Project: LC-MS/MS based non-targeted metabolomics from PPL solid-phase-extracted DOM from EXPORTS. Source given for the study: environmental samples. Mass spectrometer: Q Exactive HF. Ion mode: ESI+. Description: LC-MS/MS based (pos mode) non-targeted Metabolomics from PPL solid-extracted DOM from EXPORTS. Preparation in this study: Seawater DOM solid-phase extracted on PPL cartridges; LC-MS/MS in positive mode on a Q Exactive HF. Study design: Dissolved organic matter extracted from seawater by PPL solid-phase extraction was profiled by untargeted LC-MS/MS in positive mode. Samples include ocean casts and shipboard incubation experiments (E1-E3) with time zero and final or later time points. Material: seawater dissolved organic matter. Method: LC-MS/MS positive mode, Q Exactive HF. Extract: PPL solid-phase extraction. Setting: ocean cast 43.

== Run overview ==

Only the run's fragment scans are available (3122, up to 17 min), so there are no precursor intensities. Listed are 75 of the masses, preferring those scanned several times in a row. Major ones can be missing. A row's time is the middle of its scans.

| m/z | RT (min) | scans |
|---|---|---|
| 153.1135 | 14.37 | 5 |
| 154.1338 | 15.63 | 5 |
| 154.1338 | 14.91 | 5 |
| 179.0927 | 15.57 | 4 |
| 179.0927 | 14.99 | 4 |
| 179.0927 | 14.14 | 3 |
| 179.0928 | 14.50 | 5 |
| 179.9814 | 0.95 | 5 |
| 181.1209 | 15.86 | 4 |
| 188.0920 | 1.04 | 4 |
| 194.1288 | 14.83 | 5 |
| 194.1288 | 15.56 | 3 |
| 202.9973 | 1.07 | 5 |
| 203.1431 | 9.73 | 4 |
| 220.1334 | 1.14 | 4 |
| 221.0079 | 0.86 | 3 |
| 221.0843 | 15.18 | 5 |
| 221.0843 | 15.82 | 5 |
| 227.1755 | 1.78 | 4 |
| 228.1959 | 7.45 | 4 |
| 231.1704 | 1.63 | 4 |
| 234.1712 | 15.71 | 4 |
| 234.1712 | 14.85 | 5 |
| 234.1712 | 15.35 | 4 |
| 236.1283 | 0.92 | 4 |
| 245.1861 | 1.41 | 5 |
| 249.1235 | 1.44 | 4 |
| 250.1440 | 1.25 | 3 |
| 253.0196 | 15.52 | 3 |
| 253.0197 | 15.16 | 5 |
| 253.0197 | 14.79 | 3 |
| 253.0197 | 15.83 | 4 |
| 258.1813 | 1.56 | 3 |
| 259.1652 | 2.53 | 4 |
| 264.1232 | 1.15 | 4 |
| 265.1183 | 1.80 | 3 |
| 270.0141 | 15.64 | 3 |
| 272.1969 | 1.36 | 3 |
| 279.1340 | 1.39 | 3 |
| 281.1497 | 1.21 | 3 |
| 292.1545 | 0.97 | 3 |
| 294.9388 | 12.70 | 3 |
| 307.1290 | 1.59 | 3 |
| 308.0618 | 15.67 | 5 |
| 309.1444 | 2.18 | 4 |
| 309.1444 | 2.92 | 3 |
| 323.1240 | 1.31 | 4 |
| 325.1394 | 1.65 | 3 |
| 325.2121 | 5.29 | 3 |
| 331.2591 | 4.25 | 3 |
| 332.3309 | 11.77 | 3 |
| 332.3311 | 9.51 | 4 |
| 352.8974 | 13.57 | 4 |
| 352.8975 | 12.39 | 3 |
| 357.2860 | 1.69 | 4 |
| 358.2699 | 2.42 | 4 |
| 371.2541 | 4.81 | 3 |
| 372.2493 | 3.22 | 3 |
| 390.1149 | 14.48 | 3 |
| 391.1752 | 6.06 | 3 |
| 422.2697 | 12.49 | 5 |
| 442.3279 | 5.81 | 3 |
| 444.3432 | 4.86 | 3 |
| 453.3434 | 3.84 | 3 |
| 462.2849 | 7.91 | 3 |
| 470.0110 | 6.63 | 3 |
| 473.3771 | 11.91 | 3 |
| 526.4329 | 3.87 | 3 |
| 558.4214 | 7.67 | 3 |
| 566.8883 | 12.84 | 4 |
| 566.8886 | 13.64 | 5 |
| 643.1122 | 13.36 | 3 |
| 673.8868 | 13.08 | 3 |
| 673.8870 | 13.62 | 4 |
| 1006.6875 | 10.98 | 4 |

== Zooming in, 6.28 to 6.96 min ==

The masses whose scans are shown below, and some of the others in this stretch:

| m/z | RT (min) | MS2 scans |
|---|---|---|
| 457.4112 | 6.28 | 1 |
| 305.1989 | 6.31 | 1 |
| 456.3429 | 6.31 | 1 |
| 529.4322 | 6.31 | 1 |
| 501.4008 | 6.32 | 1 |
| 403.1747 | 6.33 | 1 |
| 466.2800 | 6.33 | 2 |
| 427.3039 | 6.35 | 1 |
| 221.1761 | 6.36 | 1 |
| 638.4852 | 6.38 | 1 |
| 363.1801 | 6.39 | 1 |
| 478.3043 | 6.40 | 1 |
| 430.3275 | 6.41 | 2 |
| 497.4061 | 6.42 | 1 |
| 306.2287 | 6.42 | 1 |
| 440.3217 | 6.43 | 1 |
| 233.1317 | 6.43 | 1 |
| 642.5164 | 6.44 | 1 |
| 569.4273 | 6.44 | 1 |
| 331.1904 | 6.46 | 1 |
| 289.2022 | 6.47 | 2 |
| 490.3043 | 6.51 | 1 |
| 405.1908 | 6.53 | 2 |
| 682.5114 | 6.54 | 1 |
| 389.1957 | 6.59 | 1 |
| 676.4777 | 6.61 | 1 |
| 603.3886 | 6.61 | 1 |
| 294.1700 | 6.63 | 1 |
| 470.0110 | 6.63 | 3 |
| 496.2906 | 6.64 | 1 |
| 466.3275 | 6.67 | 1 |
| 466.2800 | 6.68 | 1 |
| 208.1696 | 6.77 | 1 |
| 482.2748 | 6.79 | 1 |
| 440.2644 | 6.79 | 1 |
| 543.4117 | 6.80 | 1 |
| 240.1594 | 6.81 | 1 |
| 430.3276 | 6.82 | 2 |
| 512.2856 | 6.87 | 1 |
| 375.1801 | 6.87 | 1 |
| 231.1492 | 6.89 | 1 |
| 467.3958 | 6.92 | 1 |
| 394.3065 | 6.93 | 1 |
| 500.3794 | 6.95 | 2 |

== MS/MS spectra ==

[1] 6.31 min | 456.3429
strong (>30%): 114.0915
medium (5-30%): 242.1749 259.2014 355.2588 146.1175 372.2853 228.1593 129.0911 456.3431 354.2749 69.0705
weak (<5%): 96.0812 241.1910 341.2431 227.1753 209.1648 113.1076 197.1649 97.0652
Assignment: C24H46N3O5+; most likely C24H45N3O5 as [M+H]+. No structure assigned. Estimated probability 0.98. Likely class: Fatty Acyls.
Assigned peaks:
  69.0705 C5H9+
  96.0812 C6H10N+
  114.0915 C6H12NO+
  129.0911 C7H13O2+
  146.1175 C7H16NO2+
  227.1753 C12H23N2O2+
  228.1593 C12H22NO3+
  241.1910 C13H25N2O2+
  456.3431 C24H46N3O5+ (precursor)

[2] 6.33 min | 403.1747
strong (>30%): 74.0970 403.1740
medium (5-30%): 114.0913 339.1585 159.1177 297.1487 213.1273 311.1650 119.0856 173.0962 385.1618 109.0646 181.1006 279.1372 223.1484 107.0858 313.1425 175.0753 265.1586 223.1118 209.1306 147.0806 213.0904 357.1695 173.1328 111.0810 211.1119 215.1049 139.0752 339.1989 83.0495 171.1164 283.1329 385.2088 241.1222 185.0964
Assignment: Composition C22H27O7+; not identified further. This scan alone may not settle the call. Some main peaks are unassigned, so the spectrum may be mixed.

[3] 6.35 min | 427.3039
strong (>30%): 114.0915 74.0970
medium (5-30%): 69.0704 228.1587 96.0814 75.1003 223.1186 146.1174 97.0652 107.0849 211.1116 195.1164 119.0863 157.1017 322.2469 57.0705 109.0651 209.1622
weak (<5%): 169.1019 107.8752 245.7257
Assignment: By mass alone: 157.1017 C12H13+, 119.0863 C9H11+, 114.0915 C6H12NO+, 109.0651 C7H9O+, 97.0652 C6H9O+, 96.0814 C6H10N+, 74.0970 C4H12N+, 69.0704 C5H9+, 57.0705 C4H9+. Formula: undetermined. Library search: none.

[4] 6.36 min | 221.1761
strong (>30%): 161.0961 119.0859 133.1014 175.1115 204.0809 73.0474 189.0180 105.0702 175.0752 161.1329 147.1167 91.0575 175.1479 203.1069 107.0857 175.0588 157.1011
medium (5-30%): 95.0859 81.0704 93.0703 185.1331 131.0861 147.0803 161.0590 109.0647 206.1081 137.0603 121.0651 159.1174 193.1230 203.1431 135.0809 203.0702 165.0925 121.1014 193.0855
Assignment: By mass alone: 161.1329 C12H17+. Formula: undetermined. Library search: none.

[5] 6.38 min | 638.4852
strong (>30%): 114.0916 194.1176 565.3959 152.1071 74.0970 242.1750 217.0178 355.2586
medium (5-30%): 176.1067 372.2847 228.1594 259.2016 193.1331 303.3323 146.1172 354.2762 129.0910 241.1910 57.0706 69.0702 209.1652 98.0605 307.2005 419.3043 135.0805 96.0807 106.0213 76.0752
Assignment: By mass alone: 152.1071 C9H14NO+, 135.0805 C9H11O+, 114.0916 C6H12NO+, 98.0605 C5H8NO+, 96.0807 C6H10N+, 74.0970 C4H12N+, 69.0702 C5H9+. Formula: undetermined. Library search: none.

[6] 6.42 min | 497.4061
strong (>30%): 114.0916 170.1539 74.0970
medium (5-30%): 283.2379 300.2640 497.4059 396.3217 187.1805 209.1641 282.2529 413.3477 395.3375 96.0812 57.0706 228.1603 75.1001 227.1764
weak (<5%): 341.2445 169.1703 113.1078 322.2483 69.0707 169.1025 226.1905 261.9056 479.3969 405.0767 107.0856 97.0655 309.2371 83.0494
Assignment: C27H53N4O4+; most likely C27H52N4O4 as [M+H]+. No structure assigned. Estimated probability 0.97. Likely class: Fatty Acyls.
Assigned peaks:
  57.0706 C4H9+
  74.0970 C4H12N+
  96.0812 C6H10N+
  114.0916 C6H12NO+
  170.1539 C10H20NO+
  187.1805 C10H23N2O+
  227.1764 C12H23N2O2+
  228.1603 C12H22NO3+
  341.2445 C18H33N2O4+
  497.4059 C27H53N4O4+ (precursor)

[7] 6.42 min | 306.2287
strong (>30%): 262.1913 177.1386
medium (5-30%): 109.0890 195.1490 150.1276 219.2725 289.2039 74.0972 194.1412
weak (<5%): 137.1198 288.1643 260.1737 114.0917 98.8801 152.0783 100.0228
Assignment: Tentative composition C16H28N5O+.

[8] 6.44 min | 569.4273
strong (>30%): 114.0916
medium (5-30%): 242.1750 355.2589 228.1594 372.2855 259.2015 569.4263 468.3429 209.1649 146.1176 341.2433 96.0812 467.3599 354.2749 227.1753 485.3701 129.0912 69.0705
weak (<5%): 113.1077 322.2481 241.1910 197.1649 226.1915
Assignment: C30H57N4O6+; most likely C30H56N4O6 as [M+H]+. No structure assigned. Estimated probability 0.99. Likely class: Fatty Acyls.
Structure candidates for C30H56N4O6 [M+H]+, most likely first:
  CCCCC(=O)NCCCCCC(=O)NCCCCCC(=O)NCCCCCC(=O)NCCCCCC(=O)OC (in silico), p=0.14
  something else, p=0.86
Assigned peaks:
  69.0705 C5H9+
  96.0812 C6H10N+
  113.1077 C6H13N2+
  114.0916 C6H12NO+
  129.0912 C7H13O2+
  146.1176 C7H16NO2+
  209.1649 C12H21N2O+
  227.1753 C12H23N2O2+
  228.1594 C12H22NO3+
  242.1750 C13H24NO3+
  467.3599 C25H47N4O4+
  485.3701 C25H49N4O5+ (loss of C5H8O)
  569.4263 C30H57N4O6+ (precursor)

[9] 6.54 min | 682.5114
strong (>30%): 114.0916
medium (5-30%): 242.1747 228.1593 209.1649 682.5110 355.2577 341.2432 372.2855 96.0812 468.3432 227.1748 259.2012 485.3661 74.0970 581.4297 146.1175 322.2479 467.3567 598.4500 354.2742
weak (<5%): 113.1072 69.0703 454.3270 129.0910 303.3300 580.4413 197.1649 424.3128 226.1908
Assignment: C36H68N5O7+; most likely C36H67N5O7 as [M+H]+. No structure assigned. Estimated probability 0.95. Likely class: Fatty Acyls.
Assigned peaks:
  69.0703 C5H9+
  74.0970 C4H12N+
  96.0812 C6H10N+
  113.1072 C6H13N2+
  114.0916 C6H12NO+
  129.0910 C7H13O2+
  146.1175 C7H16NO2+
  209.1649 C12H21N2O+
  228.1593 C12H22NO3+
  341.2432 C16H31N5O3+•
  581.4297 C31H57N4O6+
  682.5110 C36H68N5O7+ (precursor)

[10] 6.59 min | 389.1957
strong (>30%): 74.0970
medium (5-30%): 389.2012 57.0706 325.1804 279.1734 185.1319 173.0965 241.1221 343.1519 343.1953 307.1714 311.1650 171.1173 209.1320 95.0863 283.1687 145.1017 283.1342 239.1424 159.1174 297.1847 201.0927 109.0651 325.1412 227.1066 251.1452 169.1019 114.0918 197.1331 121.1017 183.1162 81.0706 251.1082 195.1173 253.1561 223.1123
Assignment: C22H29O6+; most likely C22H28O6 as [M+H]+. No structure assigned.

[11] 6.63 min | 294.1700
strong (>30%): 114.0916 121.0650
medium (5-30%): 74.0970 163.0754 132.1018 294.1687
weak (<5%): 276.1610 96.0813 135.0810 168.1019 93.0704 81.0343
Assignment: Composition C16H24NO4+; not identified further. Estimated probability 1.00.
Assigned peaks:
  74.0970 C4H12N+
  114.0916 C6H12NO+
  121.0650 C8H9O+
  132.1018 C6H14NO2+
  163.0754 C10H11O2+
  294.1687 C16H24NO4+ (precursor)

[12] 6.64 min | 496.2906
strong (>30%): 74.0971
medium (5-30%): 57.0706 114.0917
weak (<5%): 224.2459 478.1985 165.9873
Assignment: Ranked ion formulas (unconfirmed): C26H42NO8+, score 0.54. Under C26H42NO8+: assigned product ions: 114.0917 C6H12NO+, 74.0971 C4H12N+, 57.0706 C4H9+. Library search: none.

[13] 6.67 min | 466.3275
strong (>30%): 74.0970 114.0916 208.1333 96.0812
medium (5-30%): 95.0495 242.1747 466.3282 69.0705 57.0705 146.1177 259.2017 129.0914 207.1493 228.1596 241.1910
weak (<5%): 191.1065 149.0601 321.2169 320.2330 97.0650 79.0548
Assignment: Ranked ion formulas (unconfirmed): C25H44N3O5+, score 0.66. Top candidate: [M+H]+ of C25H43N3O5. Under C25H44N3O5+: assigned product ions: 259.2017 C13H27N2O3+, 241.1910 C13H25N2O2+, 228.1596 C12H22NO3+, 208.1333 C12H18NO2+, 207.1493 C12H19N2O+, 191.1065 C12H15O2+, 149.0601 C9H9O2+, 146.1177 C7H16NO2+, 129.0914 C7H13O2+, 114.0916 C6H12NO+, 96.0812 C6H10N+, 95.0495 C6H7O+, 74.0970 C4H12N+, 69.0705 C5H9+, 57.0705 C4H9+. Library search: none.

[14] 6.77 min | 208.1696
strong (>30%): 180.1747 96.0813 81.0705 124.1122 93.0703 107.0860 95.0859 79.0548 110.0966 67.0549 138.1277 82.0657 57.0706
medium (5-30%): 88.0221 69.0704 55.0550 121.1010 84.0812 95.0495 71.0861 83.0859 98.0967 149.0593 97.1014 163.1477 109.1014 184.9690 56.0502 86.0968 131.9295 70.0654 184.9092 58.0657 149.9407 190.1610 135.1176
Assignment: Composition C13H22NO+; not identified further. Estimated probability 0.97.
Assigned peaks:
  55.0550 C4H7+
  56.0502 C3H6N+
  57.0706 C4H9+
  58.0657 C3H8N+
  67.0549 C5H7+
  69.0704 C5H9+
  70.0654 C4H8N+
  71.0861 C5H11+
  79.0548 C6H7+
  81.0705 C6H9+
  82.0657 C5H8N+
  83.0859 C6H11+
  84.0812 C5H10N+
  86.0968 C5H12N+
  93.0703 C7H9+
  95.0495 C6H7O+
  95.0859 C7H11+
  96.0813 C6H10N+
  97.1014 C7H13+
  98.0967 C6H12N+
  107.0860 C8H11+
  109.1014 C8H13+ (loss of C5H9NO)
  110.0966 C7H12N+ (loss of C6H10O)
  121.1010 C9H13+ (loss of C4H9NO)
  124.1122 C8H14N+ (loss of C5H8O)
  135.1176 C10H15+ (loss of C3H7NO)
  138.1277 C9H16N+ (loss of C4H6O)
  163.1477 C12H19+ (loss of CH3NO)
  180.1747 C12H22N+ (loss of CO)

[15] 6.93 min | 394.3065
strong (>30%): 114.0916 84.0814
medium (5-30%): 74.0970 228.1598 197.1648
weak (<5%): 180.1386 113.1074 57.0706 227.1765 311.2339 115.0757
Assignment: Formula C22H39N3O3 ([M+H]+), rings plus double bonds: 5. No structure assigned.
Assigned peaks:
  74.0970 C4H12N+
  84.0814 C5H10N+
  114.0916 C6H12NO+
  197.1648 C11H21N2O+
  228.1598 C12H22NO3+

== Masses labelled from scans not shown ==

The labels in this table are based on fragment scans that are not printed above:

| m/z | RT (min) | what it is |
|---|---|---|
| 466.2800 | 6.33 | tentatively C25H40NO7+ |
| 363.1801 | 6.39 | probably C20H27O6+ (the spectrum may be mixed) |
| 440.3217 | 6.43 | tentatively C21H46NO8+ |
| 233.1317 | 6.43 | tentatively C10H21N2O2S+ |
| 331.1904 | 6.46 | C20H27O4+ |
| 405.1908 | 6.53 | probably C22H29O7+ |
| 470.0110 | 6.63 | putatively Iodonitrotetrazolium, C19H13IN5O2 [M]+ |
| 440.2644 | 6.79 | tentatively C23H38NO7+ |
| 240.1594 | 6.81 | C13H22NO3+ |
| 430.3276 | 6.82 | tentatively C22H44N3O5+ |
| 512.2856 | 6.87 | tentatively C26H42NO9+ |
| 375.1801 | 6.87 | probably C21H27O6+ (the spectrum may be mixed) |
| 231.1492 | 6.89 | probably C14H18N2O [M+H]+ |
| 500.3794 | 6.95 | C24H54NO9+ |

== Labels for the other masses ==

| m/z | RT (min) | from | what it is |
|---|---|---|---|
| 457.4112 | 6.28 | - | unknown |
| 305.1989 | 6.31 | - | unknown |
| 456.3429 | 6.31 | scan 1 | probably C24H45N3O5 [M+H]+ |
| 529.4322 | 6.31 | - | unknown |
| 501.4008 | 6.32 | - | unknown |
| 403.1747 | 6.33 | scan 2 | probably C22H27O7+ (the spectrum may be mixed) |
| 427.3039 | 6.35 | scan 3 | unknown |
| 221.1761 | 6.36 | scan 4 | unknown |
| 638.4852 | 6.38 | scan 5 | unknown |
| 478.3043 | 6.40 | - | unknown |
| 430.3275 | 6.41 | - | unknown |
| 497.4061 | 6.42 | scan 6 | probably C27H52N4O4 [M+H]+ |
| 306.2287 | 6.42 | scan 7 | tentatively C16H28N5O+ |
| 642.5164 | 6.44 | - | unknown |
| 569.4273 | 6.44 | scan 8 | probably C30H56N4O6 [M+H]+ |
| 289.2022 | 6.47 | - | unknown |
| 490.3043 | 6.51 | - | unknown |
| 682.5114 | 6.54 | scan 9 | probably C36H67N5O7 [M+H]+ |
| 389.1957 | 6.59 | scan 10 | probably C22H28O6 [M+H]+ |
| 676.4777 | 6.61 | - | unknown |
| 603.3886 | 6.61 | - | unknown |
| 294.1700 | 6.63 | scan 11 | C16H24NO4+ |
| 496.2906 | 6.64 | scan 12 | unknown |
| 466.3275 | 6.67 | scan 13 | unknown |
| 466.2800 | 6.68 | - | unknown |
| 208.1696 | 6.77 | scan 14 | C13H22NO+ |
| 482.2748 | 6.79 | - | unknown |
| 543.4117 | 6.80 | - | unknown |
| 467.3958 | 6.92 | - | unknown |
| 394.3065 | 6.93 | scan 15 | probably C22H39N3O3 [M+H]+ |